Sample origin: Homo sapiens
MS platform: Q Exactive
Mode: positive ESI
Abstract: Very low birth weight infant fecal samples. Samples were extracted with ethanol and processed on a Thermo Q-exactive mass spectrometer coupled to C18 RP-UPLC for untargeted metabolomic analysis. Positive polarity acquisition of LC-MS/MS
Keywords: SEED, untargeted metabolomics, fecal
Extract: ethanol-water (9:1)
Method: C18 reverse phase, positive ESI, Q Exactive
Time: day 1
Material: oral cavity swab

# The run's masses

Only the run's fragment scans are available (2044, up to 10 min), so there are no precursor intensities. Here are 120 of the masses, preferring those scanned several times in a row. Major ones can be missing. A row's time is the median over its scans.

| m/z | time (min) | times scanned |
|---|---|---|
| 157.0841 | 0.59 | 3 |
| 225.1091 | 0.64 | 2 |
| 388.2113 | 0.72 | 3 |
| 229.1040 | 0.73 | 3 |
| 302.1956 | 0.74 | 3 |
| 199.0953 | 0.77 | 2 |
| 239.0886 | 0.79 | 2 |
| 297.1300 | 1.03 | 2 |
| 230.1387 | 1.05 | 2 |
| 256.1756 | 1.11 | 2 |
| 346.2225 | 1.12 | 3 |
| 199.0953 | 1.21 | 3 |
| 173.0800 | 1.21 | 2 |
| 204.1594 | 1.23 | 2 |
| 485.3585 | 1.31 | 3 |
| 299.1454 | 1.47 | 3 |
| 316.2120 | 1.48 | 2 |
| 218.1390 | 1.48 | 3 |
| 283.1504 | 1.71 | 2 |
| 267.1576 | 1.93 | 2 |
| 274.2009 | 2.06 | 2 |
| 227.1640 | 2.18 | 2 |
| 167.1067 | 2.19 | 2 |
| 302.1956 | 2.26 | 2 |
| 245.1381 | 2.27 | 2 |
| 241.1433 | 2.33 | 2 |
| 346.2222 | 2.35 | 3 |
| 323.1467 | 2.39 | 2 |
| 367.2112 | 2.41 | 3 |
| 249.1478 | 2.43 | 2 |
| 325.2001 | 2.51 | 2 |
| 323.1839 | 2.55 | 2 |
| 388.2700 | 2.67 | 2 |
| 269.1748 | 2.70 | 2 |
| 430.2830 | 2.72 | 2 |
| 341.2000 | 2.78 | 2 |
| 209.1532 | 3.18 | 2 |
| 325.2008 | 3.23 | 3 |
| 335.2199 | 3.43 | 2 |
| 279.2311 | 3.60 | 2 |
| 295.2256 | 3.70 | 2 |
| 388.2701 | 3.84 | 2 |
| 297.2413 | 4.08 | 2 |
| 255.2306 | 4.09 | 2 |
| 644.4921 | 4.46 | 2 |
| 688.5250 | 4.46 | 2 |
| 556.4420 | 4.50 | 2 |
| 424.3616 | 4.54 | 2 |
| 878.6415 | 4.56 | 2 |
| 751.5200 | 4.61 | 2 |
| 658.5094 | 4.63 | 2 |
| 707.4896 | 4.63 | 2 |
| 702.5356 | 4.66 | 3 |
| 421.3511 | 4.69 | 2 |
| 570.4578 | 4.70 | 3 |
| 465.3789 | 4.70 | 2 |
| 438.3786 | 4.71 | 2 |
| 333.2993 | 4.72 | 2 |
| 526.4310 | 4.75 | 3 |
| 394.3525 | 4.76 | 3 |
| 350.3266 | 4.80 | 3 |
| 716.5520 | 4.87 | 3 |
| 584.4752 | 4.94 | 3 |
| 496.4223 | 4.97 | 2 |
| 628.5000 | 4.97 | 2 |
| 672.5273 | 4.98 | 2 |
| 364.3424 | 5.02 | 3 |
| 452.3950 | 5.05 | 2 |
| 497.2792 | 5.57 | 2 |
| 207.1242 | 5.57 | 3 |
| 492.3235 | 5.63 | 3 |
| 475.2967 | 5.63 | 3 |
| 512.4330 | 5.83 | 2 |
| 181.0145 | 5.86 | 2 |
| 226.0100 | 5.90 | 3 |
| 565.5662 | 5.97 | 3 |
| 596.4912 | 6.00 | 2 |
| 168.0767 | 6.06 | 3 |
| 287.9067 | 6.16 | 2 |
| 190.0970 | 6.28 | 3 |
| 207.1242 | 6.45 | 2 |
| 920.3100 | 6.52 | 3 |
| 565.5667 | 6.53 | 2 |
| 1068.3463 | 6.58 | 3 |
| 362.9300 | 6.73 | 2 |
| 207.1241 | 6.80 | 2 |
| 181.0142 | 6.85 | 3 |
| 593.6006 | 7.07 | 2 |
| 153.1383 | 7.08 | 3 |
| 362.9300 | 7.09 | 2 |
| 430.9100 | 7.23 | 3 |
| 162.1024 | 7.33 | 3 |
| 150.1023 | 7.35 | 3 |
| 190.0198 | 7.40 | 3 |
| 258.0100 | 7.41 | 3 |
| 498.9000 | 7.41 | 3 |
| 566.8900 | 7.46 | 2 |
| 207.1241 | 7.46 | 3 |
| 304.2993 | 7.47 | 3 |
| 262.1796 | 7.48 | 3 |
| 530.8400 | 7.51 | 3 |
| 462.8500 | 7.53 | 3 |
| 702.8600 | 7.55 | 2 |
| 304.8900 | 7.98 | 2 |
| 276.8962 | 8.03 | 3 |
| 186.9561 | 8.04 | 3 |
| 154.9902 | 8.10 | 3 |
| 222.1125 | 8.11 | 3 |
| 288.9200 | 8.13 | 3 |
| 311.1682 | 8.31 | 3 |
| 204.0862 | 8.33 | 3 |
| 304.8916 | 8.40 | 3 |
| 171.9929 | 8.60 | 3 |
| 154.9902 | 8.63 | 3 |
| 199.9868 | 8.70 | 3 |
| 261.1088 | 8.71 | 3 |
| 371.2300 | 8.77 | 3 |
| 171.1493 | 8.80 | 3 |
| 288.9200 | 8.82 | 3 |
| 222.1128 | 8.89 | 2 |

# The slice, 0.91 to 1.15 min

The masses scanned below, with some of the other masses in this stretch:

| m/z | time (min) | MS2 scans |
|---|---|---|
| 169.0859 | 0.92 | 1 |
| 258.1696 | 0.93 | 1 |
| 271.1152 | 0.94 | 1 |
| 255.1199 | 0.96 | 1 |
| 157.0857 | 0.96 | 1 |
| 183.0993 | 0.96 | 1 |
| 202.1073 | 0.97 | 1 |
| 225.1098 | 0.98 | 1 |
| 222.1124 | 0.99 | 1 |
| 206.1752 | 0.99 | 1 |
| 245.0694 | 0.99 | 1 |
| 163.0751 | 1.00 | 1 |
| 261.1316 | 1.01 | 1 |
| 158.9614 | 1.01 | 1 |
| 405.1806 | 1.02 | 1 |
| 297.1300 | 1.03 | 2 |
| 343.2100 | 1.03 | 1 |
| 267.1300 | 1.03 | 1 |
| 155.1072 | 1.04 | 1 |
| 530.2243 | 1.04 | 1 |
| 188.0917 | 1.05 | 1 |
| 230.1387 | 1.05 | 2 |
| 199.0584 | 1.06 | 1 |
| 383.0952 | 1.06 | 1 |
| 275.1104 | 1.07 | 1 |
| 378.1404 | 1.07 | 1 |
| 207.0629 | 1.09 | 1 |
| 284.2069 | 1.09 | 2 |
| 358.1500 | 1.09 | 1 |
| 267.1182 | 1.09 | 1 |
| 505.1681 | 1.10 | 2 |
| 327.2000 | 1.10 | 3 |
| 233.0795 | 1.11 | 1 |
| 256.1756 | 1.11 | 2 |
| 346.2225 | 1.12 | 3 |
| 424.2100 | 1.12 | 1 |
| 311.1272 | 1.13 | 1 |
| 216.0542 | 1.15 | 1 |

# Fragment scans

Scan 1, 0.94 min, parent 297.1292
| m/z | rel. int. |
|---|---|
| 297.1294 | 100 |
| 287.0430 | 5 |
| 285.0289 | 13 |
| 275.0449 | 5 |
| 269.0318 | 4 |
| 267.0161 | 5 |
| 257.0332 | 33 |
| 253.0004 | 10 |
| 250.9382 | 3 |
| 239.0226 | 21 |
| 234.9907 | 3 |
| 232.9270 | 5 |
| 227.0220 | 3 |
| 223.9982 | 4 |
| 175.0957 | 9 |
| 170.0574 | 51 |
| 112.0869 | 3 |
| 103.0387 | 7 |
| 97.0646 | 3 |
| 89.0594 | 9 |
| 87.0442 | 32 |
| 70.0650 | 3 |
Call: Low-mass fragments fit 103.0387 C4H7O3+, 89.0594 C4H9O2+, 87.0442 C4H7O2+, 70.0650 C4H8N+. Possible markers: 89.0594 (polyethylene glycol unit).

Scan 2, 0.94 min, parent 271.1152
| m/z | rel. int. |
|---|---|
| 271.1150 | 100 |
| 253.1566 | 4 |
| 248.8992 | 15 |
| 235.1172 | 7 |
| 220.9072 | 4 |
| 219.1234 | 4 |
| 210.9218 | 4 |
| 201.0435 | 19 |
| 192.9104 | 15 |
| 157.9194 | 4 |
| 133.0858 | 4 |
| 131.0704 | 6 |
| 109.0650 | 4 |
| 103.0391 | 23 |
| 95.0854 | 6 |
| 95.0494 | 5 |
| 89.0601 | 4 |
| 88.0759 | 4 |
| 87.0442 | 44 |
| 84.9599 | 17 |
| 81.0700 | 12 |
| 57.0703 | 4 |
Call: Tentative composition C11H20NaO6+.
Peaks:
271.1150: precursor
235.1172: C10H19O6+ loss of CHNa
219.1234: C10H19O5+ loss of CHNaO
133.0858: C6H13O3+
131.0704: C6H11O3+
109.0650: C7H9O+
103.0391: C4H7O3+
95.0854: C7H11+
95.0494: C6H7O+
89.0601: C4H9O2+
87.0442: C4H7O2+
81.0700: C6H9+
57.0703: C4H9+

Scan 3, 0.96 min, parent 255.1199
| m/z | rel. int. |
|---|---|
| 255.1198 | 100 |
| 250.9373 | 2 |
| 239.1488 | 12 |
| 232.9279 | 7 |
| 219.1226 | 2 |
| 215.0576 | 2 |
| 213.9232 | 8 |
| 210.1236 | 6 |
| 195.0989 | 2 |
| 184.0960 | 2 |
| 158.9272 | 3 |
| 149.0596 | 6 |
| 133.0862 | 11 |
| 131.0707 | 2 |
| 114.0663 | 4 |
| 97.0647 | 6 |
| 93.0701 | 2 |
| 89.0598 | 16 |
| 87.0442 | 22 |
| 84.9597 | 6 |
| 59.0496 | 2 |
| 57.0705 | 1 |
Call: C11H20NaO5+; most likely C11H20O5 as [M+Na]+. No structure assigned. This scan alone may not settle the call.
Peaks:
255.1198: precursor
219.1226: C10H19O5+ loss of CHNa
195.0989: C9H16NaO3+ loss of C2H4O2
149.0596: C9H9O2+
133.0862: C6H13O3+
131.0707: C6H11O3+
97.0647: C6H9O+
93.0701: C7H9+
89.0598: C4H9O2+
87.0442: C4H7O2+
59.0496: C3H7O+
57.0705: C4H9+

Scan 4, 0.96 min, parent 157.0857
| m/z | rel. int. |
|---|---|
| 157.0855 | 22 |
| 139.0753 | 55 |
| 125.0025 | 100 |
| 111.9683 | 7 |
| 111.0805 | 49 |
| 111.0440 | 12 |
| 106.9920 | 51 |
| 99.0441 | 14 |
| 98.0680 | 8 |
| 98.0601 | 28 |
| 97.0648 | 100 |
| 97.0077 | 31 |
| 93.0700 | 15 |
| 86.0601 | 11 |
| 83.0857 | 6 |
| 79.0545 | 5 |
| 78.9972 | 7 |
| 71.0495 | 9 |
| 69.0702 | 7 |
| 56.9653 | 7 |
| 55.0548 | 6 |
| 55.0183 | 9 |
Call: C8H13O3+; most likely C8H12O3 as [M+H]+. No structure assigned.
Peaks:
157.0855: precursor
139.0753: C8H11O2+ loss of H2O
111.0805: C7H11O+ loss of CH2O2
111.0440: C6H7O2+ loss of C2H6O
99.0441: C5H7O2+ loss of C3H6O
97.0648: C6H9O+ loss of C2H4O2
93.0700: C7H9+ loss of CH2O2 + H2O
83.0857: C6H11+ loss of C2H2O3
79.0545: C6H7+ loss of C2H6O3
71.0495: C4H7O+ loss of C4H6O2
69.0702: C5H9+ loss of C3H4O3
55.0548: C4H7+
55.0183: C3H3O+
Ranked candidates for C8H12O3 [M+H]+:
0.07 6-(2-oxopropyl)oxan-2-one, CC(=O)CC1CCCC(=O)O1
0.05 5-butanoyloxolan-2-one, CCCC(=O)C1CCC(=O)O1
0.03 3-(3-oxobutyl)oxolan-2-one, CC(=O)CCC1CCOC1=O
0.85 none of these

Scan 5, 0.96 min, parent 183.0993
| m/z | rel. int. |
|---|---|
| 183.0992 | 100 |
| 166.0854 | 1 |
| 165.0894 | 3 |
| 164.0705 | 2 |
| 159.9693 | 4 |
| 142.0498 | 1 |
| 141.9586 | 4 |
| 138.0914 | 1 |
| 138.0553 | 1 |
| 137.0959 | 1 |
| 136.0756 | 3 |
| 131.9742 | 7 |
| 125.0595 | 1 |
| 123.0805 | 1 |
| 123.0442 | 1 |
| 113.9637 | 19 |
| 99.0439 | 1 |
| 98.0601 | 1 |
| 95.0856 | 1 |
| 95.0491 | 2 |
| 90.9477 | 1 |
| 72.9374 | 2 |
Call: Ion formula C6H11N6O+; adduct and structure open. This scan alone may not settle the call.

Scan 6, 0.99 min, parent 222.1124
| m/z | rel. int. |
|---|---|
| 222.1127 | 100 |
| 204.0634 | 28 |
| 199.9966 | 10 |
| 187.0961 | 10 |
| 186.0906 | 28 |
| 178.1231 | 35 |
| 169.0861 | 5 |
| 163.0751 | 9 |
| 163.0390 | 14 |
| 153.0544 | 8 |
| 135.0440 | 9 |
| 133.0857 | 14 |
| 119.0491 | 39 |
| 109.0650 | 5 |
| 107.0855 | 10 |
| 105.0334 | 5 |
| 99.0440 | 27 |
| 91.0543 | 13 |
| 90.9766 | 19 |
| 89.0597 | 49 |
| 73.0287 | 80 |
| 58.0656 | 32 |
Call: Tentative composition C12H16NO3+.
Peaks:
222.1127: precursor
186.0906: C12H12NO+ loss of 2 H2O
178.1231: C11H16NO+ loss of CO2
169.0861: C9H13O3+ loss of C3H3N
163.0751: C10H11O2+ loss of C2H5NO
163.0390: C9H7O3+ loss of C3H9N
153.0544: C8H9O3+ loss of C4H7N
135.0440: C8H7O2+ loss of C4H9NO
119.0491: C8H7O+
109.0650: C7H9O+
107.0855: C8H11+
105.0334: C7H5O+
99.0440: C5H7O2+
91.0543: C7H7+
73.0287: C3H5O2+
58.0656: C3H8N+

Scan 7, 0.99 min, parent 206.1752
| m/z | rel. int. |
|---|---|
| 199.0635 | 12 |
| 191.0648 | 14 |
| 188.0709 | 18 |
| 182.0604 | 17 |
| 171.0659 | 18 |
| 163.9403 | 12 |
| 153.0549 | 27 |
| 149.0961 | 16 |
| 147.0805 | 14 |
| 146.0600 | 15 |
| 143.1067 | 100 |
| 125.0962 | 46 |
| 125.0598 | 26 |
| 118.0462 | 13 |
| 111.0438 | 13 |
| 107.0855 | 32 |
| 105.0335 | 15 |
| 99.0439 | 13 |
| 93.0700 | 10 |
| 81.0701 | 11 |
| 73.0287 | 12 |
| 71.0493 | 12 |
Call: C10H24NO3+; most likely C10H20O3 as [M+NH4]+. No structure assigned.

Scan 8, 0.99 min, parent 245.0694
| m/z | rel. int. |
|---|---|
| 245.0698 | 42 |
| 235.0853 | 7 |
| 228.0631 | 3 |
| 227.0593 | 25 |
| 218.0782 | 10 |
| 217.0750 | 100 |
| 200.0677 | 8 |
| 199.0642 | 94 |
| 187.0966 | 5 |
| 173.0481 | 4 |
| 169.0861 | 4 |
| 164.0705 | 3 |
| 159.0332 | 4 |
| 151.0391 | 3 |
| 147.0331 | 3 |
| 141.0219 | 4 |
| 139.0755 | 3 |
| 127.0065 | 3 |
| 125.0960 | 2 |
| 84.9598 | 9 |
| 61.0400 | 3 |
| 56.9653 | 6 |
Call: Reads as metal adduct ion.

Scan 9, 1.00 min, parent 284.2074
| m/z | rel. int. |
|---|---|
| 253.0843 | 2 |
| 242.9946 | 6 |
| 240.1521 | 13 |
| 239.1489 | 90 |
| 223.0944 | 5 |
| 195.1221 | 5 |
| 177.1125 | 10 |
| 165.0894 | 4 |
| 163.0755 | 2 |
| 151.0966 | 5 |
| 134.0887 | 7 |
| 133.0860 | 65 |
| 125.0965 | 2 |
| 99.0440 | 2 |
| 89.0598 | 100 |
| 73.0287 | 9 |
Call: [M+NH4]+ of C12H26O6; best candidate, uncertain: 3,6,9,12,15-Pentaoxaheptadecan-1-ol, CCOCCOCCOCCOCCOCCO. Class: Organooxygen compounds.
Peaks:
239.1489: C10H23O6+ loss of C2H7N
195.1221: C8H19O5+ loss of C4H11NO
151.0966: C6H15O4+
133.0860: C6H13O3+
89.0598: C4H9O2+
73.0287: C3H5O2+
Ranked candidates for C12H26O6 [M+NH4]+:
0.54 3,6,9,12,15-Pentaoxaheptadecan-1-ol, CCOCCOCCOCCOCCOCCO
0.46 none of these

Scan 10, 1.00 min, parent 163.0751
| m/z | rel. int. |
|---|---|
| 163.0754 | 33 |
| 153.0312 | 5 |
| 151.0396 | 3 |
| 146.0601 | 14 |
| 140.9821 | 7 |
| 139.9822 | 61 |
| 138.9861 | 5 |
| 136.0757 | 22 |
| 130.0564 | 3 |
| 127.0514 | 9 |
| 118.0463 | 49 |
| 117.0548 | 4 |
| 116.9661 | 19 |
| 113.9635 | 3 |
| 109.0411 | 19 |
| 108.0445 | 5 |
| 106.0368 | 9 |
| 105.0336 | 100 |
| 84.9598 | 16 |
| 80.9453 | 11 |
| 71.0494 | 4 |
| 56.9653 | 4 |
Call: Ion formula C10H11O2+; adduct and structure open. Much of the strong signal is not assigned to this ion.

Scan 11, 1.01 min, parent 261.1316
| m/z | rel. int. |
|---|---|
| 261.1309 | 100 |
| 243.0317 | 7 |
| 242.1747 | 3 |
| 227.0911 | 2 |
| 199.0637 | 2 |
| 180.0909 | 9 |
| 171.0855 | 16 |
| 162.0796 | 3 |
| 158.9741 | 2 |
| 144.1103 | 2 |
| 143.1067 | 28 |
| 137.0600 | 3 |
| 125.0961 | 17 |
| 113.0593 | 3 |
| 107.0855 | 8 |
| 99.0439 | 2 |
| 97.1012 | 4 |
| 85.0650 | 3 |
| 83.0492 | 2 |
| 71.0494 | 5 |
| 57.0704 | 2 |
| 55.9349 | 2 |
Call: Low-mass fragments fit 107.0855 C8H11+, 97.1012 C7H13+, 71.0494 C4H7O+, 57.0704 C4H9+.

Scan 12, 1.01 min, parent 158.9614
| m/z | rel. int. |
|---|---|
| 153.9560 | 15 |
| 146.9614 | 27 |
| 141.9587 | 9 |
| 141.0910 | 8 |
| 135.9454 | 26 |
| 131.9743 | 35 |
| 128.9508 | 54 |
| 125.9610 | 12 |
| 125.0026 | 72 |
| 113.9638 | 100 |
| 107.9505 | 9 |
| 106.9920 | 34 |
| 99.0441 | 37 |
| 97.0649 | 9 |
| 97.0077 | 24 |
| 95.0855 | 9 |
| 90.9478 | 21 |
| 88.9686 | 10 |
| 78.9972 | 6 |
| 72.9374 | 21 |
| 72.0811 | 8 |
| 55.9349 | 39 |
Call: Reads as salt cluster ion.

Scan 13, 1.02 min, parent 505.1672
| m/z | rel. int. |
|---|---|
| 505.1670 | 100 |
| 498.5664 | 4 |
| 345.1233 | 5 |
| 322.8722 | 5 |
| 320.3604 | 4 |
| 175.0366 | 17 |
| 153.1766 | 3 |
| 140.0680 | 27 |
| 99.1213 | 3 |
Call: Ion formula C23H30NaO11+; adduct and structure open. This scan alone may not settle the call.

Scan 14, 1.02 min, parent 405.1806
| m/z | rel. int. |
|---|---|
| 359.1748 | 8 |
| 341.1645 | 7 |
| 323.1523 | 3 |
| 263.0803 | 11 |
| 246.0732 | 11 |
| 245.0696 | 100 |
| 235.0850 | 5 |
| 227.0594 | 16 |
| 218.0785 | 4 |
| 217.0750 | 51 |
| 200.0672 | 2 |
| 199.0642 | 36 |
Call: Candidate ion formulas, none certain: C16H29N4O6S+, score 0.20.

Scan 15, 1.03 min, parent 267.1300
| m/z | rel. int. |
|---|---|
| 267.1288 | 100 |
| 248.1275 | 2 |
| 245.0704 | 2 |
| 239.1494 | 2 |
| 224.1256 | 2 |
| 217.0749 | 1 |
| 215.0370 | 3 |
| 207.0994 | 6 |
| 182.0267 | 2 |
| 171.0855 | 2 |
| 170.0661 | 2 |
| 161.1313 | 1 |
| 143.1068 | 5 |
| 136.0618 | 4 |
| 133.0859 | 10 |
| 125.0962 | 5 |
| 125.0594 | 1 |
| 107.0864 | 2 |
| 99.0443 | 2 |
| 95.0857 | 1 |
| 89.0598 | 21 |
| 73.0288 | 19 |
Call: Low-mass fragments fit 95.0857 C7H11+, 89.0598 C4H9O2+, 73.0288 C3H5O2+. Possible markers: 89.0598 (polyethylene glycol unit).

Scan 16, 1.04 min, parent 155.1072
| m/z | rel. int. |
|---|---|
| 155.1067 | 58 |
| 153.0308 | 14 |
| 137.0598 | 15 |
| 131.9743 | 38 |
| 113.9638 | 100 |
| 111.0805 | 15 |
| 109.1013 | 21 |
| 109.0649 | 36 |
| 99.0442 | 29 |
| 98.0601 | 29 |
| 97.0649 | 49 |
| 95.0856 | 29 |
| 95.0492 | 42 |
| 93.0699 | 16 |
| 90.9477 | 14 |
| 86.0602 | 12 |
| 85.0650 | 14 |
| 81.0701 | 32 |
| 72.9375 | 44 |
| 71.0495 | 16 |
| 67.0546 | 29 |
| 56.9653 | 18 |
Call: Ion formula C9H15O2+; adduct and structure open. Possibly formed in the source.
Peaks:
155.1067: precursor
111.0805: C7H11O+ loss of C2H4O
109.1013: C8H13+ loss of CH2O2
109.0649: C7H9O+ loss of C2H6O
99.0442: C5H7O2+ loss of C4H8
97.0649: C6H9O+ loss of C3H6O
95.0856: C7H11+ loss of C2H4O2
95.0492: C6H7O+ loss of C3H8O
93.0699: C7H9+ loss of C2H6O2
85.0650: C5H9O+ loss of C4H6O
81.0701: C6H9+ loss of C3H6O2
71.0495: C4H7O+ loss of C5H8O
67.0546: C5H7+ loss of C4H8O2

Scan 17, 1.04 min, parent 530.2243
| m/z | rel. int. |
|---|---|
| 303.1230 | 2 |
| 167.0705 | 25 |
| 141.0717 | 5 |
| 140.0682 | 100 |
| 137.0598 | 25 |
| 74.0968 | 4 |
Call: Tentative composition C24H36NO12+. This ion alone may not settle the call. Much of the strong signal is not assigned to this ion.

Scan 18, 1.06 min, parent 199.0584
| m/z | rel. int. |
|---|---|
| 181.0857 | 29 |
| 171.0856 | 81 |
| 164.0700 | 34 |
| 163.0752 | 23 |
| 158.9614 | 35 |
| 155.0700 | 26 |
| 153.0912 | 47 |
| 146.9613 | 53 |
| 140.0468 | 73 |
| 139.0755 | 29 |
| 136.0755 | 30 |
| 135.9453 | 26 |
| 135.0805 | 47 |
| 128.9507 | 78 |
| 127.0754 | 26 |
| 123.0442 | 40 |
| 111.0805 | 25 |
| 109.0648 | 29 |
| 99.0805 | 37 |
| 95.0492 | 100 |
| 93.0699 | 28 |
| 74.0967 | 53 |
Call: C9H11O5+; most likely C9H10O5 as [M+H]+. No structure assigned.

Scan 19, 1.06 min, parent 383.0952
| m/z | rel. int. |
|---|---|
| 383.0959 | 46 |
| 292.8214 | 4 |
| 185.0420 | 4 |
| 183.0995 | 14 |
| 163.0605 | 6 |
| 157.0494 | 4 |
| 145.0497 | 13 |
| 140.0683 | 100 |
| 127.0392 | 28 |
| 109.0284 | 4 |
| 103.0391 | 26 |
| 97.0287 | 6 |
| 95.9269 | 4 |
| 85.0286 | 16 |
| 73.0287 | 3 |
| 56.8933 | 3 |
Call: C15H20NaO10+; most likely C15H20O10 as [M+Na]+. No structure assigned.

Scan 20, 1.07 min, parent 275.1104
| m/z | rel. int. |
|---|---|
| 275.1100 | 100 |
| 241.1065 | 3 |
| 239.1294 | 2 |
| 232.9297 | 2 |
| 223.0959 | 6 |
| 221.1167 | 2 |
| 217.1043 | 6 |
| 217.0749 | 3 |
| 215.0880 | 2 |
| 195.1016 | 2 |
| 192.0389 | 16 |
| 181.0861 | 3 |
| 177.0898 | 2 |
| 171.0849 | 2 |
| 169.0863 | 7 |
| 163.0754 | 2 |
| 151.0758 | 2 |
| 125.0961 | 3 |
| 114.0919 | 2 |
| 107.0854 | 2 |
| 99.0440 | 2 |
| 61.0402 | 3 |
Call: Low-mass fragments fit 114.0919 C6H12NO+, 107.0854 C8H11+.

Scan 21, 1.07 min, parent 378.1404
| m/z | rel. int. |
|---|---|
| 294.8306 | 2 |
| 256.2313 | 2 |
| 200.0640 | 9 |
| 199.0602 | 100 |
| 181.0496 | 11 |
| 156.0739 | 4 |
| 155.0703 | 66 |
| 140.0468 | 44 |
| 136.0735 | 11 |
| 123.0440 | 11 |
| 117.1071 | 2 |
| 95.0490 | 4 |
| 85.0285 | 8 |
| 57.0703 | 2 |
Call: Comes out with scan 19, and the two masses fit one molecule, C15H20O10, as [M+Na]+ there and [M+NH4]+ here. [M+NH4]+ of C15H20O10: Glucosyringic acid, COc1cc(C(=O)O)cc(OC)c1OC1OC(CO)C(O)C(O)C1O, or an isomer much like it.
Peaks:
199.0602: C9H11O5+
181.0496: C9H9O4+
155.0703: C8H11O3+
140.0468: C7H8O3+•
123.0440: C7H7O2+
85.0285: C4H5O2+
Ranked candidates for C15H20O10 [M+NH4]+:
0.40 Glucosyringic acid, COc1cc(C(=O)O)cc(OC)c1OC1OC(CO)C(O)C(O)C1O
0.12 Benzoic acid + 1O, 2MeO, O-Hex, COc1cc(C(=O)OC2OC(CO)C(O)C(O)C2O)cc(OC)c1O
0.48 none of these

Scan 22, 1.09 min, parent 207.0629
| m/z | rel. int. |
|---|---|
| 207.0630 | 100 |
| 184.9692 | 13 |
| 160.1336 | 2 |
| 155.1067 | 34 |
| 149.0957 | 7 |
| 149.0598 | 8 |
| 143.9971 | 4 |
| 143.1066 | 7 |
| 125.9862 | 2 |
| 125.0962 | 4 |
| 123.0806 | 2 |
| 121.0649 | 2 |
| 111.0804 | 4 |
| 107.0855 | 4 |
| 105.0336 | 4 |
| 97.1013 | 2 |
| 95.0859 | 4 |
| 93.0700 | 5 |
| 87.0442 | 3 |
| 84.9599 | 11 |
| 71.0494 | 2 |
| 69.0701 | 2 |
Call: Ion formula C9H12NaO4+; adduct and structure open. This ion alone may not settle the call.

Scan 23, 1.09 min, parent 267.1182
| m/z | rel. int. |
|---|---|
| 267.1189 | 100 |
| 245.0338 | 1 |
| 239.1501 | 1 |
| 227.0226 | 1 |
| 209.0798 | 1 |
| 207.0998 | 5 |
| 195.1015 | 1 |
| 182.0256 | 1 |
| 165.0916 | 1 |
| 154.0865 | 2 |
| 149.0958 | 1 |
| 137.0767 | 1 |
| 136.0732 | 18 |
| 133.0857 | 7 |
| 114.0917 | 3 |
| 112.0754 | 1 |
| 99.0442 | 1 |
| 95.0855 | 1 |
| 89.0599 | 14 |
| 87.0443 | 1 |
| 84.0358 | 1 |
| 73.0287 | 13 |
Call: Tentative composition C12H20NaO5+. This scan alone may not settle the call.
Peaks:
267.1189: precursor
207.0998: C10H16NaO3+ loss of C2H4O2
195.1015: C11H15O3+
165.0916: C10H13O2+
149.0958: C10H13O+
133.0857: C6H13O3+
99.0442: C5H7O2+
95.0855: C7H11+
89.0599: C4H9O2+
87.0443: C4H7O2+
73.0287: C3H5O2+

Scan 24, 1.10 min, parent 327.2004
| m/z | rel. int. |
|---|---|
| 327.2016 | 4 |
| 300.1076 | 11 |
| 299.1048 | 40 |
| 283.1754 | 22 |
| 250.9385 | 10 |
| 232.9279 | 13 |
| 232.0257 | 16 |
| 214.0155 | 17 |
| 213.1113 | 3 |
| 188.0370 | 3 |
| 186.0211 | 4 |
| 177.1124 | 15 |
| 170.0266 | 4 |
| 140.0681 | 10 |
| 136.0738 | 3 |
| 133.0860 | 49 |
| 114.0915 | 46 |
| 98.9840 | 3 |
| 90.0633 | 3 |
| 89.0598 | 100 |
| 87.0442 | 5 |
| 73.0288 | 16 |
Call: [M+H]+ of C14H30O8; best candidate, uncertain: heptaethylene glycol, OCCOCCOCCOCCOCCOCCOCCO.
Peaks:
327.2016: precursor
283.1754: C12H27O7+ loss of C2H4O
177.1124: C8H17O4+
133.0860: C6H13O3+
89.0598: C4H9O2+
87.0442: C4H7O2+
73.0288: C3H5O2+
Ranked candidates for C14H30O8 [M+H]+:
0.64 heptaethylene glycol, OCCOCCOCCOCCOCCOCCOCCO
0.36 none of these

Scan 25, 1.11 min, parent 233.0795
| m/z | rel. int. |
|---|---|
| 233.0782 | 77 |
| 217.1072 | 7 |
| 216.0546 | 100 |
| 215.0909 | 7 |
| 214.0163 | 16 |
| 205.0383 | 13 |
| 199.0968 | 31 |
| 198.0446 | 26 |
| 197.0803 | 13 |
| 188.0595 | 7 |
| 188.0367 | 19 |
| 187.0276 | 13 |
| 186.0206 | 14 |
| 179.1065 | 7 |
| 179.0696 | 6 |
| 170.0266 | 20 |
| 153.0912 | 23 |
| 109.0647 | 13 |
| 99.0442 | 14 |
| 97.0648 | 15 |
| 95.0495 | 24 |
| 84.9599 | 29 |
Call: Tentative composition C11H14NaO4+. This scan alone may not settle the call.

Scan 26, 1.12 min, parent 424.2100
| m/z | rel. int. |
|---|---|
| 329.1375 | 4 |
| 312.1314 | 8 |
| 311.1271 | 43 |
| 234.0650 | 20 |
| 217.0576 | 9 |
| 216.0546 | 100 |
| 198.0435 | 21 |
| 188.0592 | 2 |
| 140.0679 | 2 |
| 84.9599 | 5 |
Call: Tentative composition C20H30N3O7+. This scan alone may not settle the call.
Peaks:
311.1271: C19H19O4+
234.0650: C11H10N2O4+•
198.0435: C11H6N2O2+•
Ranked candidates for C20H29N3O7 [M+H]+:
0.26 Tyr-Leu-Glu, CC(C)CC(NC(=O)C(N)Cc1ccc(O)cc1)C(=O)NC(CCC(=O)O)C(=O)O
0.03 Tyr-Ile-Glu, CCC(C)C(NC(=O)C(N)Cc1ccc(O)cc1)C(=O)NC(CCC(=O)O)C(=O)O
0.71 none of these

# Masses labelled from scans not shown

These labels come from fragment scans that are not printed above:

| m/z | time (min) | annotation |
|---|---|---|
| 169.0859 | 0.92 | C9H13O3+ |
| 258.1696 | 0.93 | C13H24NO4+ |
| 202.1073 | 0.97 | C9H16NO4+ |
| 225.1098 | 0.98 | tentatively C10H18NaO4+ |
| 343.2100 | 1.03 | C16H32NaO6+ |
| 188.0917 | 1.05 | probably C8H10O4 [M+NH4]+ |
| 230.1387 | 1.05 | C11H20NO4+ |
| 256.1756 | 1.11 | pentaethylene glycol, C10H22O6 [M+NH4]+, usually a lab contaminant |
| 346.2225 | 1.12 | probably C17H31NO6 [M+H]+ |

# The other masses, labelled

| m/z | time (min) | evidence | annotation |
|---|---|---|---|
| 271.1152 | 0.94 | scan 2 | tentatively C11H20NaO6+ |
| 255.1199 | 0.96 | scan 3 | probably C11H20O5 [M+Na]+ |
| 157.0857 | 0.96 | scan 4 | probably C8H12O3 [M+H]+ |
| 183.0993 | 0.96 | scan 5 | probably C6H11N6O+ |
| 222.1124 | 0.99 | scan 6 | tentatively C12H16NO3+ |
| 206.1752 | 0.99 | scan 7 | probably C10H20O3 [M+NH4]+ |
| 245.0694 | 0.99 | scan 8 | probably a metal adduct ion |
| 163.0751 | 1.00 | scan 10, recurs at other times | probably C10H11O2+ (the spectrum may be mixed) (perhaps background, or a peak's tail) |
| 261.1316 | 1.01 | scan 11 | unknown |
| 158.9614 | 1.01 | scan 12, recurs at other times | probably a salt cluster ion (perhaps background, or a peak's tail) |
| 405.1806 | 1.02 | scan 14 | unknown |
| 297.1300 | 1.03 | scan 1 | unknown |
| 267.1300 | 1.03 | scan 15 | unknown |
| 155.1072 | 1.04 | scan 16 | C9H15O2+ |
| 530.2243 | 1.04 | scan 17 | tentatively C24H36NO12+ (the spectrum may be mixed) |
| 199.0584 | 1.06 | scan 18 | probably C9H10O5 [M+H]+ |
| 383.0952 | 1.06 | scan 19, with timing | probably [M+Na]+ of the molecule that gives 378.1404 (Glucosyringic acid or an isomer) |
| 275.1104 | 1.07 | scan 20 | unknown |
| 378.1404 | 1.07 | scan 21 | Glucosyringic acid or an isomer, C15H20O10 [M+NH4]+ |
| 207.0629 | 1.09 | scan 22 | probably C9H12NaO4+ |
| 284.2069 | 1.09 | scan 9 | tentatively 3,6,9,12,15-Pentaoxaheptadecan-1-ol, C12H26O6 [M+NH4]+, usually a lab contaminant |
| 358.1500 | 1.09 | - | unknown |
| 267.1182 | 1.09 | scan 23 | tentatively C12H20NaO5+ |
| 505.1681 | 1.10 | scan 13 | probably C23H30NaO11+ |
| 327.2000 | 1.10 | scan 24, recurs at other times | tentatively heptaethylene glycol, C14H30O8 [M+H]+, usually a lab contaminant (perhaps background, or a peak's tail) |
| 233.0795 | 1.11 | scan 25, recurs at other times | tentatively C11H14NaO4+ (perhaps background, or a peak's tail) |
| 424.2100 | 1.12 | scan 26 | tentatively C20H30N3O7+ |
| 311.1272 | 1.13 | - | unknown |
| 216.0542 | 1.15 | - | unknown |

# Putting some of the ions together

- At 1.07 min, 2 masses probably come from one molecule, Glucosyringic acid or an isomer (C15H20O10): 378.1404 [M+NH4]+ and 383.0952 [M+Na]+.